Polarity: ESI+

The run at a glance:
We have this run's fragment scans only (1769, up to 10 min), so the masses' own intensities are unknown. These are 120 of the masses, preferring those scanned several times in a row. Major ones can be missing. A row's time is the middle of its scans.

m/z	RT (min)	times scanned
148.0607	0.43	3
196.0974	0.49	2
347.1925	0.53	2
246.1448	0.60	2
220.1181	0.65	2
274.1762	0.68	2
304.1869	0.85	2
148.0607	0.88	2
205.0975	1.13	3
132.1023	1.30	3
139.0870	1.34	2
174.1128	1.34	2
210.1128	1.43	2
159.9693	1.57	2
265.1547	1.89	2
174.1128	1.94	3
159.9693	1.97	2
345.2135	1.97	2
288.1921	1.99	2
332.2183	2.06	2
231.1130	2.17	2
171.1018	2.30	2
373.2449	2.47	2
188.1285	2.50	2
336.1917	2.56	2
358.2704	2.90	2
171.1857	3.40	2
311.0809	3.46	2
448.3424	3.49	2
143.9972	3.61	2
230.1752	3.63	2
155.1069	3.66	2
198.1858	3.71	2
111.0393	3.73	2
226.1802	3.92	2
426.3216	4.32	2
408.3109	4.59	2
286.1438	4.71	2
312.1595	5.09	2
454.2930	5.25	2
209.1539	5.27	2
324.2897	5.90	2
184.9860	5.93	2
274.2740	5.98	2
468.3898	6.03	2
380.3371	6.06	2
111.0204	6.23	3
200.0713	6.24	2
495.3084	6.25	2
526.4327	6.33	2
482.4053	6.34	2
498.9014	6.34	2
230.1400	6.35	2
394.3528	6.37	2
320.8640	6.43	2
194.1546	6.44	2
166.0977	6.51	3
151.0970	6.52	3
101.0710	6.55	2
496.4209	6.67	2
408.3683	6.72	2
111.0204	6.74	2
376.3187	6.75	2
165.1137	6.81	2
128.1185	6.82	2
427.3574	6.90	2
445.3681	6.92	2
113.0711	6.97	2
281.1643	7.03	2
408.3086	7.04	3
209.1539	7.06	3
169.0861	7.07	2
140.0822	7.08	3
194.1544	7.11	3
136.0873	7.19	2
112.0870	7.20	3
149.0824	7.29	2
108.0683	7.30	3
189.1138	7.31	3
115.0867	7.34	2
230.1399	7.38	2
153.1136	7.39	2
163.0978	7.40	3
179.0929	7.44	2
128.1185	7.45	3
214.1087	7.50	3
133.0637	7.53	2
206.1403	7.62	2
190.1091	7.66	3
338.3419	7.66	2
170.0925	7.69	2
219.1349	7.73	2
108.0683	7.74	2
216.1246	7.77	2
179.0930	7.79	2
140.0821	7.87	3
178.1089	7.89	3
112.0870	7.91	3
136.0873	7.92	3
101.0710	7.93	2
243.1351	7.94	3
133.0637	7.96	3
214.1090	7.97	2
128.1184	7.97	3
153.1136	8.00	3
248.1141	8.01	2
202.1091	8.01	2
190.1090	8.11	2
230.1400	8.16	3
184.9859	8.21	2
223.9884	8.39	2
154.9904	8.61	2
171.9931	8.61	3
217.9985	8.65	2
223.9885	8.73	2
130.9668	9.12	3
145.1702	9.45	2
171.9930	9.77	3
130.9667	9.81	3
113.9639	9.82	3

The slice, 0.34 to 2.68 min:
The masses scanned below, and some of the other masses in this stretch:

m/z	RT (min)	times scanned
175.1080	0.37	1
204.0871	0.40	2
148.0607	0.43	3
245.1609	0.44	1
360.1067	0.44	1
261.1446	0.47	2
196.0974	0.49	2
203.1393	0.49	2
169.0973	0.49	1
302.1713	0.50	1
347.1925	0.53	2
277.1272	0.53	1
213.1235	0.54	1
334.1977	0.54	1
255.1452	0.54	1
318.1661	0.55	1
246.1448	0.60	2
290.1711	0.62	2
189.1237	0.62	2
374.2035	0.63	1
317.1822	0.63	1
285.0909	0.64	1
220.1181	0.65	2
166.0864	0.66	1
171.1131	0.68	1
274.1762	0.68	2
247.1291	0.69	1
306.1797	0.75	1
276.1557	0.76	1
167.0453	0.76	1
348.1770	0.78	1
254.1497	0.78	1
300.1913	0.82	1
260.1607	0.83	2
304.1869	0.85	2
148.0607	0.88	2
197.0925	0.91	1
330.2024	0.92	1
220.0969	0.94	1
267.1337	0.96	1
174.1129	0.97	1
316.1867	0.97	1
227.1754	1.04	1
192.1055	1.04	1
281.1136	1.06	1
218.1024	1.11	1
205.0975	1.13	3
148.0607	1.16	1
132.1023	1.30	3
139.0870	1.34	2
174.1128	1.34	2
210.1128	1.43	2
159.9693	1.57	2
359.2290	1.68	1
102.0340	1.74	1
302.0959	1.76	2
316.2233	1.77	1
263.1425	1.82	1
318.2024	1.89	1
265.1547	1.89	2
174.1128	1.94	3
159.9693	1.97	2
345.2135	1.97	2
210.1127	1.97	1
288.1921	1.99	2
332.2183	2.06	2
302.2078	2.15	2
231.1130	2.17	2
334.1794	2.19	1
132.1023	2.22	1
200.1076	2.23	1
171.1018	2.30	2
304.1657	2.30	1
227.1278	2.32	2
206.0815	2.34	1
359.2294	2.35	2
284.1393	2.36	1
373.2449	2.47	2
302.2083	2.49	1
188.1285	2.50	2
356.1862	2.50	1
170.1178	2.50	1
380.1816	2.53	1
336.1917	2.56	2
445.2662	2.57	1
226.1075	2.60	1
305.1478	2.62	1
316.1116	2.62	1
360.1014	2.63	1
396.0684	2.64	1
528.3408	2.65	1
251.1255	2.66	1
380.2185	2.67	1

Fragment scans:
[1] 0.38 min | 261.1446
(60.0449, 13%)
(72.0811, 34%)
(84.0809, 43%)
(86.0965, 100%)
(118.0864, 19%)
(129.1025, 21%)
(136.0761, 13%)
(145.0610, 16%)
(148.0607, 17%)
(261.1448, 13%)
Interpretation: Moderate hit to Leu-Glu, CC(C)CC(N)C(=O)NC(CCC(=O)O)C(=O)O; C11H20N2O5 as [M+H]+. The formula is firmer than the structure. Compound class: Organic acids and derivatives / Carboxylic acids and derivatives.
Annotated peaks:
- 261.1448 C11H21N2O5+ precursor
- 148.0607 C5H10NO4+ (C6H11NO lost)
- 145.0610 C5H9N2O3+ (C6H12O2 lost)
- 136.0761 C8H10NO+
- 129.1025 C6H13N2O+ (C5H8O4 lost)
- 118.0864 C5H12NO2+ (C6H9NO3 lost)
- 86.0965 C5H12N+ (C6H9NO5 lost)
- 84.0809 C5H10N+ (C6H11NO5 lost)
- 72.0811 C4H10N+ (C7H11NO5 lost)
- 60.0449 C2H6NO+

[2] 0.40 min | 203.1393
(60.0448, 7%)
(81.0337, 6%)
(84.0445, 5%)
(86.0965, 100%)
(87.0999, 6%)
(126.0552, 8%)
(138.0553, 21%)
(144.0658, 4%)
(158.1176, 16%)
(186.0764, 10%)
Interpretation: Ion C9H19N2O3+, likely [M+H]+ of C9H18N2O3; structure open. Estimated probability 0.95.
Annotated peaks:
- 158.1176 C8H16NO2+ (CH3NO lost)
- 144.0658 C6H10NO3+ (C3H9N lost)
- 126.0552 C6H8NO2+
- 86.0965 C5H12N+ (C4H7NO3 lost)
- 84.0445 C4H6NO+ (C5H13NO2 lost)
- 81.0337 C5H5O+
- 60.0448 C2H6NO+ (C7H13NO2 lost)
Structure candidates for C9H18N2O3 [M+H]+, most likely first:
- Leu-ala, CC(C)CC(N)C(=O)NC(C)C(=O)O (0.21)
- H-ile-ala-oh, CCC(C)C(N)C(=O)NC(C)C(=O)O (0.06)
- something else (0.73)

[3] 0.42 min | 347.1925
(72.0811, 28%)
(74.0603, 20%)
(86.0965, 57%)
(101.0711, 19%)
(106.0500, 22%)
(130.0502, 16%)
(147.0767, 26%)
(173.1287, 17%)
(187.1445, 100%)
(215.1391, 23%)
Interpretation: Ion C14H27N4O6+, likely [M+H]+ of C14H26N4O6; structure open. Estimated probability 0.98.
Annotated peaks:
- 215.1391 C10H19N2O3+ (C4H8N2O3 lost)
- 187.1445 C9H19N2O2+ (C5H8N2O4 lost)
- 173.1287 C8H17N2O2+ (C6H10N2O4 lost)
- 147.0767 C5H11N2O3+
- 130.0502 C5H8NO3+
- 106.0500 C3H8NO3+
- 101.0711 C4H9N2O+
- 86.0965 C5H12N+
- 74.0603 C3H8NO+
- 72.0811 C4H10N+

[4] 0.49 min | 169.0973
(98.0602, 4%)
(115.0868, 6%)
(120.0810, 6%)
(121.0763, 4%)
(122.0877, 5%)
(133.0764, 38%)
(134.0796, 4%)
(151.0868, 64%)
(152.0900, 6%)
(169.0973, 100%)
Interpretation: Ion C8H13N2O2+, likely [M+H]+ of C8H12N2O2; structure open. Estimated probability 0.96.
Annotated peaks:
- 169.0973 C8H13N2O2+ precursor
- 151.0868 C8H11N2O+ (H2O lost)
- 133.0764 C8H9N2+ (2 H2O lost)
- 121.0763 C7H9N2+ (CH4O2 lost)
- 115.0868 C5H11N2O+ (C3H2O lost)
- 98.0602 C5H8NO+ (C3H5NO lost)
Structure candidates for C8H12N2O2 [M+H]+, most likely first:
- 2-[5-(2-hydroxyethyl)pyrazin-2-yl]ethanol, OCCc1cnc(CCO)cn1 (0.30)
- 2-[3-(2-hydroxyethyl)pyrazin-2-yl]ethanol, OCCc1nccnc1CCO (0.11)
- something else (0.59)

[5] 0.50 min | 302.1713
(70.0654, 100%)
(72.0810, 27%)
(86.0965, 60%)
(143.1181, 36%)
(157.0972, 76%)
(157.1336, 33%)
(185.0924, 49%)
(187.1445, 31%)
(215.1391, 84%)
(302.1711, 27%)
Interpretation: Ion C13H24N3O5+, likely [M+H]+ of C13H23N3O5; structure open. Estimated probability 0.98.
Annotated peaks:
- 302.1711 C13H24N3O5+ precursor
- 215.1391 C10H19N2O3+ (C3H5NO2 lost)
- 187.1445 C9H19N2O2+ (C4H5NO3 lost)
- 185.0924 C8H13N2O3+ (C5H11NO2 lost)
- 157.1336 C8H17N2O+ (C5H7NO4 lost)
- 157.0972 C7H13N2O2+ (C6H11NO3 lost)
- 143.1181 C7H15N2O+ (C6H9NO4 lost)
- 86.0965 C5H12N+
- 72.0810 C4H10N+
- 70.0654 C4H8N+
Structure candidates for C13H23N3O5 [M+H]+, most likely first:
- Ser-Pro-Val, CC(C)C(NC(=O)C1CCCN1C(=O)C(N)CO)C(=O)O (0.09)
- Pro-Ser-Val, CC(C)C(NC(=O)C(CO)NC(=O)C1CCCN1)C(=O)O (0.05)
- something else (0.86)

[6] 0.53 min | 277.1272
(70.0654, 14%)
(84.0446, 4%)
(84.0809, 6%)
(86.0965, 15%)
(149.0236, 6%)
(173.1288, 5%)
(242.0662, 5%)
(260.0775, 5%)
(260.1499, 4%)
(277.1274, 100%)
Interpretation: Composition C11H18N4NaO3+; not identified further. Another ion of the same compound would help confirm this. Estimated probability 0.94.
Annotated peaks:
- 277.1274 C11H18N4NaO3+ precursor
- 173.1288 C8H17N2O2+ (C3HN2NaO lost)
- 149.0236 C8H5O3+
- 86.0965 C5H12N+ (C6H6N3NaO3 lost)
- 84.0809 C5H10N+ (C6H8N3NaO3 lost)
- 84.0446 C4H6NO+ (C7H12N3NaO2 lost)
- 70.0654 C4H8N+

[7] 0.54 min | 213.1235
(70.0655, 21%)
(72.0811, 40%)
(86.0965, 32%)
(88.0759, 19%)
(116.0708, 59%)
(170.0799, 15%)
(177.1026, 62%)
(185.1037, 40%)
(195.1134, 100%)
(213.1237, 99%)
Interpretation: Ion C10H17N2O3+, likely [M+H]+ of C10H16N2O3; structure open. Estimated probability 0.98.
Annotated peaks:
- 213.1237 C10H17N2O3+ precursor
- 195.1134 C10H15N2O2+ (H2O lost)
- 177.1026 C10H13N2O+ (2 H2O lost)
- 116.0708 C5H10NO2+ (C5H7NO lost)
- 88.0759 C4H10NO+ (C6H7NO2 lost)
- 86.0965 C5H12N+ (C5H5NO3 lost)
- 72.0811 C4H10N+ (C6H7NO3 lost)
- 70.0655 C4H8N+ (C6H9NO3 lost)
Structure candidates for C10H16N2O3 [M+H]+, most likely first:
- OCCc1cnc(CCO)c(CCO)n1 (in silico) (0.16)
- something else (0.84)

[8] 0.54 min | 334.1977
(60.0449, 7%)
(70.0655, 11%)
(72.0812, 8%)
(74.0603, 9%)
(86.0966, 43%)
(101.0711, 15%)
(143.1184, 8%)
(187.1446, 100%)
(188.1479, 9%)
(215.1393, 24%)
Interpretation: Ion C14H28N3O6+, likely [M+H]+ of C14H27N3O6; structure open. Estimated probability 0.96.
Annotated peaks:
- 215.1393 C10H19N2O3+ (C4H9NO3 lost)
- 187.1446 C9H19N2O2+ (C5H9NO4 lost)
- 143.1184 C7H15N2O+ (C7H13NO5 lost)
- 101.0711 C4H9N2O+
- 86.0966 C5H12N+
- 74.0603 C3H8NO+
- 72.0812 C4H10N+
- 70.0655 C4H8N+
- 60.0449 C2H6NO+
Structure candidates for C14H27N3O6 [M+H]+, most likely first:
- Thr-Leu-Thr, CC(C)CC(NC(=O)C(N)C(C)O)C(=O)NC(C(=O)O)C(C)O (0.19)
- Thr-Ile-Thr, CCC(C)C(NC(=O)C(N)C(C)O)C(=O)NC(C(=O)O)C(C)O (0.11)
- something else (0.70)

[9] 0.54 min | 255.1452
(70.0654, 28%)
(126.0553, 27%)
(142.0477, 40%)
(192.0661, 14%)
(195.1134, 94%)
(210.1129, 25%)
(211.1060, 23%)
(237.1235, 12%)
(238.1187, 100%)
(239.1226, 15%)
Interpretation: Composition C11H19N4O3+; not identified further. Estimated probability 0.96.
Annotated peaks:
- 238.1187 C11H16N3O3+ (NH3 lost)
- 195.1134 C10H15N2O2+ (CH4N2O lost)
- 126.0553 C6H8NO2+ (C5H11N3O lost)
- 70.0654 C4H8N+ (C7H11N3O3 lost)

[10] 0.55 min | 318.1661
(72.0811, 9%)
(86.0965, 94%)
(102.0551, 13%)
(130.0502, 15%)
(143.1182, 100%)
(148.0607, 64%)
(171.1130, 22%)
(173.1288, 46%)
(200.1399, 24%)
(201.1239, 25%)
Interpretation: Ion C13H24N3O6+, likely [M+H]+ of C13H23N3O6; structure open. Estimated probability 0.98. Likely class: Polypeptides.
Annotated peaks:
- 201.1239 C9H17N2O3+ (C4H7NO3 lost)
- 200.1399 C9H18N3O2+ (C4H6O4 lost)
- 173.1288 C8H17N2O2+ (C5H7NO4 lost)
- 171.1130 C8H15N2O2+ (C5H9NO4 lost)
- 148.0607 C5H10NO4+ (C8H14N2O2 lost)
- 143.1182 C7H15N2O+ (C6H9NO5 lost)
- 130.0502 C5H8NO3+ (C8H16N2O3 lost)
- 102.0551 C4H8NO2+
- 86.0965 C5H12N+
- 72.0811 C4H10N+

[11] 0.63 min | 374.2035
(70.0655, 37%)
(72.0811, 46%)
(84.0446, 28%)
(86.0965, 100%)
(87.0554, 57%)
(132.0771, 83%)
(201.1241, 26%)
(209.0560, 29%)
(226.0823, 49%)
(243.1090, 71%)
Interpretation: Ion C15H28N5O6+, likely [M+H]+ of C15H27N5O6; structure open. Estimated probability 0.97. Likely class: Polypeptides.
Annotated peaks:
- 243.1090 C9H15N4O4+ (C6H13NO2 lost)
- 226.0823 C9H12N3O4+ (C6H16N2O2 lost)
- 201.1241 C9H17N2O3+ (C6H11N3O3 lost)
- 132.0771 C4H10N3O2+
- 87.0554 C3H7N2O+
- 86.0965 C5H12N+
- 84.0446 C4H6NO+
- 72.0811 C4H10N+
- 70.0655 C4H8N+
Structure candidates for C15H27N5O6 [M+H]+, most likely first:
- Asn-Gln-Ile, CCC(C)C(NC(=O)C(CCC(N)=O)NC(=O)C(N)CC(N)=O)C(=O)O (0.09)
- Asn-Gln-Leu, CC(C)CC(NC(=O)C(CCC(N)=O)NC(=O)C(N)CC(N)=O)C(=O)O (0.07)
- something else (0.84)

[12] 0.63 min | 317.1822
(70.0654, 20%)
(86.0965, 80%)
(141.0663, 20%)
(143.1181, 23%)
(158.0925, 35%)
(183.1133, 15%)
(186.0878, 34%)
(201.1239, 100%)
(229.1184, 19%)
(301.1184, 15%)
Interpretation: Ion C13H25N4O5+, likely [M+H]+ of C13H24N4O5; structure open. Estimated probability 0.91.
Annotated peaks:
- 229.1184 C10H17N2O4+ (C3H8N2O lost)
- 201.1239 C9H17N2O3+ (C4H8N2O2 lost)
- 186.0878 C7H12N3O3+ (C6H13NO2 lost)
- 183.1133 C9H15N2O2+ (C4H10N2O3 lost)
- 158.0925 C6H12N3O2+ (C7H13NO3 lost)
- 143.1181 C7H15N2O+ (C6H10N2O4 lost)
- 141.0663 C6H9N2O2+ (C7H16N2O3 lost)
- 86.0965 C5H12N+
- 70.0654 C4H8N+

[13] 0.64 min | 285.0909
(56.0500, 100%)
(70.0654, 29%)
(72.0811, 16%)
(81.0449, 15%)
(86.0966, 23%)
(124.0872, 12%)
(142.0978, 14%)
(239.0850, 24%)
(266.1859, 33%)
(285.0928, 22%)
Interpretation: Ion formula probably C12H17N2O4S+. Estimated probability 0.81.
Annotated peaks:
- 285.0928 C12H17N2O4S+ precursor
- 239.0850 C11H15N2O2S+ (CH2O2 lost)
- 86.0966 C5H12N+ (C7H5NO4S lost)
- 81.0449 C4H5N2+
- 72.0811 C4H10N+
- 70.0654 C4H8N+
- 56.0500 C3H6N+

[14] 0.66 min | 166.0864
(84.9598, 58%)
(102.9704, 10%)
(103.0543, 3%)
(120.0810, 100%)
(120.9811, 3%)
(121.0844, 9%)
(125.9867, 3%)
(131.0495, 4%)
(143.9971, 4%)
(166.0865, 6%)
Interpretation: Ion C9H12NO2+, likely [M+H]+ of C9H11NO2; structure open. Estimated probability 0.98.
Annotated peaks:
- 166.0865 C9H12NO2+ precursor
- 120.0810 C8H10N+ (CH2O2 lost)
Structure candidates for C9H11NO2 [M+H]+, most likely first:
- Phenylalanine, NC(Cc1ccccc1)C(=O)O (0.42)
- something else (0.58)

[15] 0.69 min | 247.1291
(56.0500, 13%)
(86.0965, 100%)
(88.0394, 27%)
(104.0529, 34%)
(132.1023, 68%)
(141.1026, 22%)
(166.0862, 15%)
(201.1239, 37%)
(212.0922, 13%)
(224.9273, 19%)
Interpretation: [M+H]+ of C10H18N2O5; a weak lead is Asp-Ile, CCC(C)C(NC(=O)C(N)CC(=O)O)C(=O)O or something close to it. Estimated probability 0.61.
Annotated peaks:
- 212.0922 C10H14NO4+ (H2O + NH3 lost)
- 201.1239 C9H17N2O3+ (CH2O2 lost)
- 166.0862 C9H12NO2+
- 141.1026 C7H13N2O+ (C3H6O4 lost)
- 132.1023 C6H14NO2+ (C4H5NO3 lost)
- 88.0394 C3H6NO2+ (C7H13NO3 lost)
- 86.0965 C5H12N+ (C5H7NO5 lost)
- 56.0500 C3H6N+ (C7H13NO5 lost)

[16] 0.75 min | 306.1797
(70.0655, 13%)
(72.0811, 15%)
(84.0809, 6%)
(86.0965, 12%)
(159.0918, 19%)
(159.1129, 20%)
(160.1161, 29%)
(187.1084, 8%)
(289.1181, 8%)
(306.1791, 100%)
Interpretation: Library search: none. No formula scored well. Small ions: 159.1129 C7H15N2O2+, 159.0918 C10H11N2+, 86.0965 C5H12N+, 84.0809 C5H10N+, 72.0811 C4H10N+, 70.0655 C4H8N+.

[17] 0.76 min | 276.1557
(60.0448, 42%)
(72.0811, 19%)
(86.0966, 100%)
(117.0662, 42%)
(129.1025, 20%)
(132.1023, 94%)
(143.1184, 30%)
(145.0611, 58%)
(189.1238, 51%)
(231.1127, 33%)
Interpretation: Ion C11H22N3O5+, likely [M+H]+ of C11H21N3O5; structure open. Estimated probability 0.98. Likely class: Carboxylic acids and derivatives.
Annotated peaks:
- 189.1238 C8H17N2O3+ (C3H5NO2 lost)
- 145.0611 C5H9N2O3+ (C6H13NO2 lost)
- 143.1184 C7H15N2O+ (C4H7NO4 lost)
- 132.1023 C6H14NO2+ (C5H8N2O3 lost)
- 129.1025 C6H13N2O+ (C5H9NO4 lost)
- 117.0662 C4H9N2O2+ (C7H13NO3 lost)
- 86.0966 C5H12N+ (C6H10N2O5 lost)
- 72.0811 C4H10N+
- 60.0448 C2H6NO+
Structure candidates for C11H21N3O5 [M+H]+, most likely first:
- Ser-Gly-Leu, CC(C)CC(NC(=O)CNC(=O)C(N)CO)C(=O)O (0.45)
- Ser-Gly-Ile, CCC(C)C(NC(=O)CNC(=O)C(N)CO)C(=O)O (0.05)
- something else (0.50)

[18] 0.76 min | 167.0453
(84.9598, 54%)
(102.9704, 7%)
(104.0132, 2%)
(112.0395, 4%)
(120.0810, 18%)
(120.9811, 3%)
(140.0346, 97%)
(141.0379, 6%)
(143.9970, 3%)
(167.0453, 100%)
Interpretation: Ion C7H7N2O3+, likely [M+H]+ of C7H6N2O3; structure open. Estimated probability 0.99.
Annotated peaks:
- 167.0453 C7H7N2O3+ precursor
- 140.0346 C6H6NO3+ (HCN lost)
- 112.0395 C5H6NO2+ (C2HNO lost)
Structure candidates for C7H6N2O3 [M+H]+, most likely first:
- 6-carbamoylpyridine-2-carboxylic acid, NC(=O)c1cccc(C(=O)O)n1 (0.12)
- 2-carbamoylpyridine-4-carboxylic acid, NC(=O)c1cc(C(=O)O)ccn1 (0.08)
- something else (0.80)

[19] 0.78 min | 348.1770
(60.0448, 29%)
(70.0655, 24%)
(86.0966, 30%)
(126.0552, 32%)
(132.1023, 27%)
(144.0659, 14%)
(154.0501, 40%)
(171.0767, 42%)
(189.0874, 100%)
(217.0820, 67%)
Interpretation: Ion C14H26N3O7+, likely [M+H]+ of C14H25N3O7; structure open. Estimated probability 0.97. Likely class: Carboxylic acids and derivatives.
Annotated peaks:
- 217.0820 C8H13N2O5+ (C6H13NO2 lost)
- 189.0874 C7H13N2O4+ (C7H13NO3 lost)
- 171.0767 C7H11N2O3+ (C7H15NO4 lost)
- 154.0501 C7H8NO3+ (C7H18N2O4 lost)
- 144.0659 C6H10NO3+
- 132.1023 C6H14NO2+
- 126.0552 C6H8NO2+
- 86.0966 C5H12N+
- 70.0655 C4H8N+
- 60.0448 C2H6NO+
Structure candidates for C14H25N3O7 [M+H]+, most likely first:
- Ser-Glu-Leu, CC(C)CC(NC(=O)C(CCC(=O)O)NC(=O)C(N)CO)C(=O)O (0.24)
- Ser-Glu-Ile, CCC(C)C(NC(=O)C(CCC(=O)O)NC(=O)C(N)CO)C(=O)O (0.07)
- something else (0.69)

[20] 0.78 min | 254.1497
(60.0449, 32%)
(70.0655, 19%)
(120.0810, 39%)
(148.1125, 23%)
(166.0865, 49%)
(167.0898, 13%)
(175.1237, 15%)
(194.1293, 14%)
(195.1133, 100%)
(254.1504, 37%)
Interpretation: Ion formula probably C12H20N3O3+. Estimated probability 0.52.
Annotated peaks:
- 254.1504 C12H20N3O3+ precursor
- 195.1133 C10H15N2O2+ (C2H5NO lost)
- 194.1293 C10H16N3O+ (C2H4O2 lost)
- 175.1237 C11H15N2+ (CH5NO3 lost)
- 166.0865 C9H12NO2+ (C3H8N2O lost)
- 148.1125 C10H14N+ (C2H6N2O3 lost)
- 120.0810 C8H10N+ (C4H10N2O3 lost)
- 70.0655 C4H8N+ (C8H12N2O3 lost)
- 60.0449 C2H6NO+ (C10H14N2O2 lost)

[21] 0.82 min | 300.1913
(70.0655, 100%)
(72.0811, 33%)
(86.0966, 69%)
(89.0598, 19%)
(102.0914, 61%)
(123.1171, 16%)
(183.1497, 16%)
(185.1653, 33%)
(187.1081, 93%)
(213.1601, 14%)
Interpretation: Ion C14H26N3O4+, likely [M+H]+ of C14H25N3O4; structure open. Estimated probability 0.98.
Annotated peaks:
- 213.1601 C11H21N2O2+ (C3H5NO2 lost)
- 187.1081 C8H15N2O3+ (C6H11NO lost)
- 185.1653 C10H21N2O+ (C4H5NO3 lost)
- 183.1497 C10H19N2O+ (C4H7NO3 lost)
- 123.1171 C9H15+ (C5H11N3O4 lost)
- 102.0914 C5H12NO+ (C9H14N2O3 lost)
- 86.0966 C5H12N+
- 72.0811 C4H10N+
- 70.0655 C4H8N+
Structure candidates for C14H25N3O4 [M+H]+, most likely first:
- Ile-Pro-Ala, CCC(C)C(N)C(=O)N1CCCC1C(=O)NC(C)C(=O)O (0.17)
- Leu-Pro-Ala, CC(C)CC(N)C(=O)N1CCCC1C(=O)NC(C)C(=O)O (0.03)
- something else (0.80)

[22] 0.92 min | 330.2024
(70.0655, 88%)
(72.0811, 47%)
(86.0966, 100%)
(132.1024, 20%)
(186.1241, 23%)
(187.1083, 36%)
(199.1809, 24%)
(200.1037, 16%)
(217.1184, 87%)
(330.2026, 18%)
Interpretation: Ion C15H28N3O5+, likely [M+H]+ of C15H27N3O5; structure open. Estimated probability 0.95.
Annotated peaks:
- 330.2026 C15H28N3O5+ precursor
- 217.1184 C9H17N2O4+ (C6H11NO lost)
- 200.1037 C8H14N3O3+ (C7H14O2 lost)
- 199.1809 C11H23N2O+ (C4H5NO4 lost)
- 187.1083 C8H15N2O3+ (C7H13NO2 lost)
- 186.1241 C8H16N3O2+ (C7H12O3 lost)
- 132.1024 C6H14NO2+ (C9H14N2O3 lost)
- 86.0966 C5H12N+
- 72.0811 C4H10N+
- 70.0655 C4H8N+
Structure candidates for C15H27N3O5 [M+H]+, most likely first:
- Ile-Pro-Thr, CCC(C)C(N)C(=O)N1CCCC1C(=O)NC(C(=O)O)C(C)O (0.09)
- Leu-Pro-Thr, CC(C)CC(N)C(=O)N1CCCC1C(=O)NC(C(=O)O)C(C)O (0.06)
- something else (0.85)

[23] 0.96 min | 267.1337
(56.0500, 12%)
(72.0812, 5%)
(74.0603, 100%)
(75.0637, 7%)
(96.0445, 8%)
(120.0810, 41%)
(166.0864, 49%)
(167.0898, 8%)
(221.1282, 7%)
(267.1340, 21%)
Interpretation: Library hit: H-Thr-Phe-OH; C13H18N2O4; [M+H]+; CC(O)C(N)C(=O)NC(Cc1ccccc1)C(=O)O.
Annotated peaks:
- 267.1340 C13H19N2O4+ precursor
- 221.1282 C12H17N2O2+ (CH2O2 lost)
- 166.0864 C9H12NO2+ (*NC(Cc1ccccc1)C(=O)O)
- 120.0810 C8H10N+ phenylalanine immonium
- 74.0603 C3H8NO+ (C10H11NO3 lost)
- 72.0812 C4H10N+ (C9H9NO4 lost)
- 56.0500 C3H6N+

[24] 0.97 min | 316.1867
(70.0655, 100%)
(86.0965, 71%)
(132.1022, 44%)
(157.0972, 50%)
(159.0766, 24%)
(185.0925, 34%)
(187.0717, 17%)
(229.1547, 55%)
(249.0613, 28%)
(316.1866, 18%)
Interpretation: Ion C14H26N3O5+, likely [M+H]+ of C14H25N3O5; structure open. Estimated probability 0.97.
Annotated peaks:
- 316.1866 C14H26N3O5+ precursor
- 229.1547 C11H21N2O3+ (C3H5NO2 lost)
- 187.0717 C7H11N2O4+ (C7H15NO lost)
- 185.0925 C8H13N2O3+ (C6H13NO2 lost)
- 159.0766 C6H11N2O3+ (C8H15NO2 lost)
- 157.0972 C7H13N2O2+ (C7H13NO3 lost)
- 132.1022 C6H14NO2+ (C8H12N2O3 lost)
- 86.0965 C5H12N+
- 70.0655 C4H8N+
Structure candidates for C14H25N3O5 [M+H]+, most likely first:
- Ser-Pro-Leu, CC(C)CC(NC(=O)C1CCCN1C(=O)C(N)CO)C(=O)O (0.12)
- Ser-Pro-Ile, CCC(C)C(NC(=O)C1CCCN1C(=O)C(N)CO)C(=O)O (0.06)
- something else (0.82)

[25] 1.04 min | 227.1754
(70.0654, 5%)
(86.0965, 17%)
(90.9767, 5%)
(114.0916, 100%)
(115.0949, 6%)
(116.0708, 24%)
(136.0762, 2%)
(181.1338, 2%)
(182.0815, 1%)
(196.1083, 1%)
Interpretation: Composition C12H23N2O2+; not identified further. Estimated probability 0.96.
Annotated peaks:
- 116.0708 C5H10NO2+ (C7H13N lost)
- 114.0916 C6H12NO+ (C6H11NO lost)
- 86.0965 C5H12N+ (C7H11NO2 lost)
- 70.0654 C4H8N+ (C8H15NO2 lost)

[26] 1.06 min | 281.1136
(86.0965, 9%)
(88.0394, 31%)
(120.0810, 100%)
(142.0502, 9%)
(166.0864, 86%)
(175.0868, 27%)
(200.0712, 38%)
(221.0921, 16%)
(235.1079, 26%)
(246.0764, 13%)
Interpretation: [M+H]+ of C13H16N2O5. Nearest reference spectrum Asp-Phe, NC(CC(=O)O)C(=O)NC(Cc1ccccc1)C(=O)O; the fit is partial, so an isomer is as likely.
Annotated peaks:
- 246.0764 C13H12NO4+ (H2O + NH3 lost)
- 235.1079 C12H15N2O3+ (CH2O2 lost)
- 221.0921 C11H13N2O3+ (C2H4O2 lost)
- 200.0712 C12H10NO2+
- 175.0868 C10H11N2O+ (C3H6O4 lost)
- 166.0864 C9H12NO2+ (C4H5NO3 lost)
- 120.0810 C8H10N+ (C5H7NO5 lost)
- 88.0394 C3H6NO2+ (C10H11NO3 lost)

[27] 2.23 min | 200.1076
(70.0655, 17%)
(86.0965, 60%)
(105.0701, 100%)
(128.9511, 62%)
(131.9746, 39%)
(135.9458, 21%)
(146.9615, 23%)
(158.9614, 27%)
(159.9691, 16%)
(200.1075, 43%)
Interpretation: Ion C13H14NO+, likely [M+H]+ of C13H13NO; structure open. Some main peaks are unassigned, so the spectrum may be mixed.

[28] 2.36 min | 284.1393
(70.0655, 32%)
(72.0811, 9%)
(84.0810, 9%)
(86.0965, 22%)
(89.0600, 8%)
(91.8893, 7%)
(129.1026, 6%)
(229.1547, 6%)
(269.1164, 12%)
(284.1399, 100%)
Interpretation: Ion formula probably C16H18N3O2+. Estimated probability 0.78.
Annotated peaks:
- 284.1399 C16H18N3O2+ precursor
- 269.1164 C15H15N3O2+•
- 129.1026 C6H13N2O+ (C10H5NO lost)
- 86.0965 C5H12N+ (C11H6N2O2 lost)
- 84.0810 C5H10N+
- 72.0811 C4H10N+
- 70.0655 C4H8N+

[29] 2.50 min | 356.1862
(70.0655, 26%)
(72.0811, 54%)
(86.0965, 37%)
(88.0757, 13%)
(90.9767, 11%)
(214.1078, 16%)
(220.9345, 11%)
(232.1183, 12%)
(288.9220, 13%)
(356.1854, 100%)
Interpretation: Ion formula probably C21H26NO4+. Estimated probability 0.70.
Annotated peaks:
- 356.1854 C21H26NO4+ precursor
- 214.1078 C10H16NO4+ (C11H10 lost)
- 88.0757 C4H10NO+
- 86.0965 C5H12N+
- 72.0811 C4H10N+
- 70.0655 C4H8N+

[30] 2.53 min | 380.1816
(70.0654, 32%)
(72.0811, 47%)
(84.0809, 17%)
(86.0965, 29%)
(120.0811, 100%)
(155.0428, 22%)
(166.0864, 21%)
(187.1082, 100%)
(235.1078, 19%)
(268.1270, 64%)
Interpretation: [M+H]+ of C18H25N3O6; a weak lead is Asp-Val-Phe, CC(C)C(NC(=O)C(N)CC(=O)O)C(=O)NC(Cc1ccccc1)C(=O)O or something close to it. Estimated probability 0.52. Likely class: Polypeptides.
Annotated peaks:
- 235.1078 C12H15N2O3+ (C6H11NO3 lost)
- 187.1082 C8H15N2O3+ (C10H11NO3 lost)
- 166.0864 C9H12NO2+
- 120.0811 C8H10N+
- 86.0965 C5H12N+
- 84.0809 C5H10N+
- 72.0811 C4H10N+
- 70.0654 C4H8N+
Structure candidates for C18H25N3O6 [M+H]+, most likely first:
- Asp-Val-Phe, CC(C)C(NC(=O)C(N)CC(=O)O)C(=O)NC(Cc1ccccc1)C(=O)O (0.41)
- something else (0.59)

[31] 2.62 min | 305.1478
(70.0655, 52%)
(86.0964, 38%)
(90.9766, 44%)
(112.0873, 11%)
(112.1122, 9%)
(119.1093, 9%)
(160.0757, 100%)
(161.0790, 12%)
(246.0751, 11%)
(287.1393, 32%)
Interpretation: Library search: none. No formula scored well. Losses from the precursor: C3H9N to 246.0751. Small ions: 112.1122 C7H14N+, 112.0873 C5H10N3+, 86.0964 C5H12N+, 70.0655 C4H8N+.

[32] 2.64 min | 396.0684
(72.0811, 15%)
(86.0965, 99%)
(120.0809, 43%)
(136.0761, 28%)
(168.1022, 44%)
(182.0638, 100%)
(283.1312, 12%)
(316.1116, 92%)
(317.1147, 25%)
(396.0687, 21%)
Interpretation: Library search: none. Ranked ion formulas (unconfirmed): C16H18N3O5S2+ 0.82. The first would be C16H17N3O5S2 as [M+H]+. Assuming C16H18N3O5S2+: peaks explained: 316.1116 C16H18N3O2S+, 182.0638 C9H12NOS+, 168.1022 C9H14NO2+, 136.0761 C8H10NO+, 120.0809 C8H10N+, 86.0965 C5H12N+, 72.0811 C4H10N+. Losses from the precursor: SO3 to 316.1116.

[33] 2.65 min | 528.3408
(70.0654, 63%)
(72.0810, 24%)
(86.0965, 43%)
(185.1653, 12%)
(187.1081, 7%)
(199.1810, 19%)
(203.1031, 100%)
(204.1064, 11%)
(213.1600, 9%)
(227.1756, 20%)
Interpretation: Ion formula probably C25H46N5O7+. Estimated probability 0.77.
Annotated peaks:
- 227.1756 C12H23N2O2+
- 213.1600 C11H21N2O2+
- 203.1031 C8H15N2O4+
- 199.1810 C11H23N2O+
- 187.1081 C8H15N2O3+
- 185.1653 C10H21N2O+
- 86.0965 C5H12N+
- 72.0810 C4H10N+
- 70.0654 C4H8N+
Structure candidates for C25H45N5O7 [M+H]+, most likely first:
- CC(C)CC(NC(=O)C(N)C(C)C)C(=O)NC(CC(C)C)C(=O)N1CCCC1C(=O)NC(CO)C(=O)O (0.11)
- something else (0.89)

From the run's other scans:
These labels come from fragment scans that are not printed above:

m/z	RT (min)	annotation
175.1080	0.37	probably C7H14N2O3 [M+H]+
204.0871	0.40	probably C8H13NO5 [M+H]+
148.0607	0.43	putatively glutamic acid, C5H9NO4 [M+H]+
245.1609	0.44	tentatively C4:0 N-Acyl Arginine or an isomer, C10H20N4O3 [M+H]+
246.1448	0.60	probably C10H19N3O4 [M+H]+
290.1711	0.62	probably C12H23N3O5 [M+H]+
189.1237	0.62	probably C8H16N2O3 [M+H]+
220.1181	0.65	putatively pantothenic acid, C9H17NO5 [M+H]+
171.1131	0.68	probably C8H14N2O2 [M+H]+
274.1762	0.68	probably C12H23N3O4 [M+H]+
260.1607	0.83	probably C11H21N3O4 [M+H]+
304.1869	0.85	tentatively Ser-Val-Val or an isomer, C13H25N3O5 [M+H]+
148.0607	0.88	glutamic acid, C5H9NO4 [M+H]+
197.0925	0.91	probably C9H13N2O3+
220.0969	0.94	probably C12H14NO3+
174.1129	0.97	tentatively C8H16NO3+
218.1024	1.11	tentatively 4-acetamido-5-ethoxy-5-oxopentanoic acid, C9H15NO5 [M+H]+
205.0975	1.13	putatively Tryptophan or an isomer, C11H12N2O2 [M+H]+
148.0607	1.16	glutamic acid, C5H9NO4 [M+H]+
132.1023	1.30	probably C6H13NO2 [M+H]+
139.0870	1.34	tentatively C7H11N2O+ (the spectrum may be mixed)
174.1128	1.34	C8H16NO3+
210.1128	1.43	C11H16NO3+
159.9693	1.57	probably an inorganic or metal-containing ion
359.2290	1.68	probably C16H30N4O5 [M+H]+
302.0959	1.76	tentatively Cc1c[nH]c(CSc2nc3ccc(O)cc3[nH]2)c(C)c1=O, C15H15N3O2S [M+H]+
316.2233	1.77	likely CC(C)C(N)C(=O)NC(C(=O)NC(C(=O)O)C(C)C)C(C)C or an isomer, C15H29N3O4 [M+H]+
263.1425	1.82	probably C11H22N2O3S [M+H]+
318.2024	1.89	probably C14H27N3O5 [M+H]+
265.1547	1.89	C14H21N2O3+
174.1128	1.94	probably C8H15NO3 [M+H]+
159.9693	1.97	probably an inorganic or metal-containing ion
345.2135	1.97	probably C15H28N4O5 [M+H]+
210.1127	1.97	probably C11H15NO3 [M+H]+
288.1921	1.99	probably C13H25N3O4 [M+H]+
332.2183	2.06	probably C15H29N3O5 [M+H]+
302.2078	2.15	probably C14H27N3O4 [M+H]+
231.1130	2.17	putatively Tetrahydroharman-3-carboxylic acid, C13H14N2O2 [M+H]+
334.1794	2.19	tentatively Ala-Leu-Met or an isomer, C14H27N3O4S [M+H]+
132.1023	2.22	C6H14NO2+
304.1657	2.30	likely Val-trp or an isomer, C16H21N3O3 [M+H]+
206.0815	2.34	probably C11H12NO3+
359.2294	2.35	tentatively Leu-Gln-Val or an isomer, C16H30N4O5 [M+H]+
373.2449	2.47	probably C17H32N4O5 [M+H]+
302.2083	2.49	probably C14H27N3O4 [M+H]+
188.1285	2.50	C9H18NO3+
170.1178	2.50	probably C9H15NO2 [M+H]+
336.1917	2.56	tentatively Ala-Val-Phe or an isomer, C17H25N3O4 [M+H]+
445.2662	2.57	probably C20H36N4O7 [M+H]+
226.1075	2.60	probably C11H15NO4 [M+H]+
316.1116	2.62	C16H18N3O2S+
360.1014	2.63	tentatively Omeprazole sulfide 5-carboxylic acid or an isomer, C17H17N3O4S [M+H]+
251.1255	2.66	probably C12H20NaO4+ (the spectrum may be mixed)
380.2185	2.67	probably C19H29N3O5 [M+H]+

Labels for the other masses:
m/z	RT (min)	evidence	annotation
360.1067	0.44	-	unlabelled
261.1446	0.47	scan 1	tentatively Leu-Glu or an isomer, C11H20N2O5 [M+H]+
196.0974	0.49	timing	probably [M+H-NH3]+ of the molecule that gives 213.1235 (C10H16N2O3)
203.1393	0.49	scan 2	probably C9H18N2O3 [M+H]+
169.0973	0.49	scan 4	probably C8H12N2O2 [M+H]+
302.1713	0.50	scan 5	probably C13H23N3O5 [M+H]+
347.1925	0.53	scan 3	probably C14H26N4O6 [M+H]+
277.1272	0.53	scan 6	probably C11H18N4NaO3+
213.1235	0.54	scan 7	probably C10H16N2O3 [M+H]+
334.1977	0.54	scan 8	probably C14H27N3O6 [M+H]+
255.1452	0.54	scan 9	C11H19N4O3+
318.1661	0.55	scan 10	probably C13H23N3O6 [M+H]+
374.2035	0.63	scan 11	probably C15H27N5O6 [M+H]+
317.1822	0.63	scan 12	probably C13H24N4O5 [M+H]+
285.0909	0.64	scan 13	tentatively C12H17N2O4S+
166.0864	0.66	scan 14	probably C9H11NO2 [M+H]+
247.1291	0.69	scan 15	tentatively Asp-Ile or an isomer, C10H18N2O5 [M+H]+
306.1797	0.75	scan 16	unlabelled
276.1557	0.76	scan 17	probably C11H21N3O5 [M+H]+
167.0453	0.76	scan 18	probably C7H6N2O3 [M+H]+
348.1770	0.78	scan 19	probably C14H25N3O7 [M+H]+
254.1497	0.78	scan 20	tentatively C12H20N3O3+
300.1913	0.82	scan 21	probably C14H25N3O4 [M+H]+
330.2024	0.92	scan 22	probably C15H27N3O5 [M+H]+
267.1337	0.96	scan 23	putatively H-Thr-Phe-OH, C13H18N2O4 [M+H]+
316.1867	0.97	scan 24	probably C14H25N3O5 [M+H]+
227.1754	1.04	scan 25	C12H23N2O2+
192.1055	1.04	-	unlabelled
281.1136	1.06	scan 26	tentatively Asp-Phe or an isomer, C13H16N2O5 [M+H]+
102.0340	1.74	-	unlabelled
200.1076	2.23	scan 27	probably C13H13NO [M+H]+ (the spectrum may be mixed)
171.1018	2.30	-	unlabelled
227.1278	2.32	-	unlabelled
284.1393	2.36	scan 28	tentatively C16H18N3O2+
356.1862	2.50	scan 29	tentatively C21H26NO4+
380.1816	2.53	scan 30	tentatively Asp-Val-Phe or an isomer, C18H25N3O6 [M+H]+
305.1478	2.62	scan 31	unlabelled
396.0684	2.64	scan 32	unlabelled
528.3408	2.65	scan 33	tentatively C25H46N5O7+

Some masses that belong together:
- At 0.54 min, 2 masses probably come from one molecule, C10H16N2O3: 213.1235 [M+H]+ and 196.0974 [M+H-NH3]+.